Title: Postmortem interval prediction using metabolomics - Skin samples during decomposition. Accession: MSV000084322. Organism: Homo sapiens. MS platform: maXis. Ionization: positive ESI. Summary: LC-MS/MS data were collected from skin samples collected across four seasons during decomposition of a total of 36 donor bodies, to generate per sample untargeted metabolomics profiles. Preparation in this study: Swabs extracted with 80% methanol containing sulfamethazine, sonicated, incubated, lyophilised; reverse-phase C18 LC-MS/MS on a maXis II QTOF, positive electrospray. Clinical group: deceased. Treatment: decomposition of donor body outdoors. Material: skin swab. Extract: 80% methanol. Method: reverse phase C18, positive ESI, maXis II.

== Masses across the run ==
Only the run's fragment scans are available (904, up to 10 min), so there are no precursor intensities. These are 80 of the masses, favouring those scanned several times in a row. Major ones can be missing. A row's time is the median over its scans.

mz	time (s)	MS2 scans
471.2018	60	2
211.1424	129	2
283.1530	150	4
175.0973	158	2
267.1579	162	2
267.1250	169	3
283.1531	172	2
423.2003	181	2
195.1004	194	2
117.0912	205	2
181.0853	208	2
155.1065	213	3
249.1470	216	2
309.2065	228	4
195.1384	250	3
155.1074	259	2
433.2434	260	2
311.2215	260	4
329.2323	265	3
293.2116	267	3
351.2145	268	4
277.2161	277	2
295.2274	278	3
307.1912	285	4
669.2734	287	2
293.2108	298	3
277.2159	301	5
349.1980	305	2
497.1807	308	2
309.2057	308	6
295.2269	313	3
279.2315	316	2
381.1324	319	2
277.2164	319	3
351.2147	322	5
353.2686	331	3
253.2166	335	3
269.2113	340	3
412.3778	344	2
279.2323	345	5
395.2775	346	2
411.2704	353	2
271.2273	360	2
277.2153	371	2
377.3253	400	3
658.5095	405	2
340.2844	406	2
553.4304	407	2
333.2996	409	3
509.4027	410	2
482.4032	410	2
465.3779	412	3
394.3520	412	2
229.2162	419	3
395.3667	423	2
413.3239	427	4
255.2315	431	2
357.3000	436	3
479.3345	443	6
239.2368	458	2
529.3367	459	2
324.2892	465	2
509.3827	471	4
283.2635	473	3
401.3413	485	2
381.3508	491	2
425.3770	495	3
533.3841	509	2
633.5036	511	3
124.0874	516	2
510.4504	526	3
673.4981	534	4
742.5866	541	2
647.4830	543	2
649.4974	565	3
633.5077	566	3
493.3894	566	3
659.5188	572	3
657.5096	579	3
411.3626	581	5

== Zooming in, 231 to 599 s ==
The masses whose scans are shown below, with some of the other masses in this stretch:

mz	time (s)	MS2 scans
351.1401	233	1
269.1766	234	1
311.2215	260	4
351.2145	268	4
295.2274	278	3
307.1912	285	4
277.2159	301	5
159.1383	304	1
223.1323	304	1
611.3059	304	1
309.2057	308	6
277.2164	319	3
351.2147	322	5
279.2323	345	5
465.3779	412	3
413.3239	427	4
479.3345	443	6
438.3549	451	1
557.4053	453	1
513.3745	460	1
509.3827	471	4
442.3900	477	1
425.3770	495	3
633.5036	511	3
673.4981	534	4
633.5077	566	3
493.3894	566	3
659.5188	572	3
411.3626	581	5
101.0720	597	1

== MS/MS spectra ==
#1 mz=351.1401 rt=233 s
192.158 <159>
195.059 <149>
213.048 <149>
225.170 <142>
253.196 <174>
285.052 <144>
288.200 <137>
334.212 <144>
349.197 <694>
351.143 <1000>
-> No confident formula. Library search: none.

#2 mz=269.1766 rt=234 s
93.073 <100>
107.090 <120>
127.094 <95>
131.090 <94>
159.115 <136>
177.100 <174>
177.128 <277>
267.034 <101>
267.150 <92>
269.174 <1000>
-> Ion formula C15H25O4+; adduct and structure open. This scan alone may not settle the call.

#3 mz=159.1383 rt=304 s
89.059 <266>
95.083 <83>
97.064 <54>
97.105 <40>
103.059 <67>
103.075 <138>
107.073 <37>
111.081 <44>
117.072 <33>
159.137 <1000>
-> [M+H]+ of C9H18O2; best candidate, uncertain: Perlargonic acid, CCCCCCCCC(=O)O.
Structure candidates for C9H18O2 [M+H]+, most likely first: Perlargonic acid, CCCCCCCCC(=O)O (0.52) | 7-methyloctanoic acid, CC(C)CCCCCC(=O)O (0.12) | Methyl n-octanoate, CCCCCCCC(=O)OC (0.11) | none of these (0.25)
Peak formulas, by exact mass: m/z 159.137 C9H19O2+ precursor | m/z 111.081 C7H11O+ | m/z 103.075 C5H11O2+ (loss of C4H8) | m/z 97.064 C6H9O+

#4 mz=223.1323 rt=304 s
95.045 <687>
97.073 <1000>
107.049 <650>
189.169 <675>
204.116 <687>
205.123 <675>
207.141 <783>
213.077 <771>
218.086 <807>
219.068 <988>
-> Tentative composition C13H19O3+. Some main peaks are unassigned, so the spectrum may be mixed.

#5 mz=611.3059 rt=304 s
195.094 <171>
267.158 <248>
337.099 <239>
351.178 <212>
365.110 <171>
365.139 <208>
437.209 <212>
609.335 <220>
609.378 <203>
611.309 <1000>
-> Tentative composition C29H48NaO12+.
Peak formulas, by exact mass: m/z 611.309 C29H48NaO12+ precursor | m/z 365.139 C13H26NaO10+ | m/z 365.110 C14H21O11+

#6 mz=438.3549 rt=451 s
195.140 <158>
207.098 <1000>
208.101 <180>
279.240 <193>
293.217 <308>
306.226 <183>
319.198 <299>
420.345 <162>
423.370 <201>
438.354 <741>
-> Losses from the precursor: H2O to 420.345. No confident formula. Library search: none.

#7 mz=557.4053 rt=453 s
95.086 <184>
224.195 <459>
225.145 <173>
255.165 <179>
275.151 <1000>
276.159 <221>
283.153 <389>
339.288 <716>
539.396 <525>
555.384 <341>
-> Losses from the precursor: H2O to 539.396. By mass alone: 95.086 C7H11+. No confident formula. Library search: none.

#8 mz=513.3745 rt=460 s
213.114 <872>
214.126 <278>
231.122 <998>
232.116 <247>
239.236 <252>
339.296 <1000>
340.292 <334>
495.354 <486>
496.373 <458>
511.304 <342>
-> No confident formula. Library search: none.

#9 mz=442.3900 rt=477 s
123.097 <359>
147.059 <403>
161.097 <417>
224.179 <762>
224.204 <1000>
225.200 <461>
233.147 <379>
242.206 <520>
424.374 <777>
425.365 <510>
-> Losses from the precursor: NH3 to 425.365. No confident formula. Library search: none.

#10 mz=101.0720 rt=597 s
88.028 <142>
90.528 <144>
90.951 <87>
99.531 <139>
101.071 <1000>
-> Tentative composition C4H9N2O+.

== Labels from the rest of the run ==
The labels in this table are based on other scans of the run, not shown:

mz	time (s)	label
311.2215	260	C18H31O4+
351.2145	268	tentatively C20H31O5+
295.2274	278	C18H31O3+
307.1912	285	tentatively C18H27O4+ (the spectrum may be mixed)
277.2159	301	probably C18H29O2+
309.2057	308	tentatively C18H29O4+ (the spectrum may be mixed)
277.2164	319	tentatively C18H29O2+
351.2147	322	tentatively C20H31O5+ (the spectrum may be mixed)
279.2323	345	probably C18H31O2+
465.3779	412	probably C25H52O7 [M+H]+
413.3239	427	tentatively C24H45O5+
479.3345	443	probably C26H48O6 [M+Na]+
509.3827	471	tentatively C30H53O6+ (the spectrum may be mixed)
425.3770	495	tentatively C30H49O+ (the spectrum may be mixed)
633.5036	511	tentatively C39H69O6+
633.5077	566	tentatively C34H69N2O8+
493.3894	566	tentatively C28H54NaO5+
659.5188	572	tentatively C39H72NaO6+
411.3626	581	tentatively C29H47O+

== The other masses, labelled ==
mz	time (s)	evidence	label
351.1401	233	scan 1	unknown
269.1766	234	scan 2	probably C15H25O4+
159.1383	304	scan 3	tentatively Perlargonic acid, C9H18O2 [M+H]+
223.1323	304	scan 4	tentatively C13H19O3+ (the spectrum may be mixed)
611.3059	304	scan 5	tentatively C29H48NaO12+
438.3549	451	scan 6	unknown
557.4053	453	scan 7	unknown
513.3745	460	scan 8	unknown
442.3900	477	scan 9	unknown
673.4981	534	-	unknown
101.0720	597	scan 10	tentatively C4H9N2O+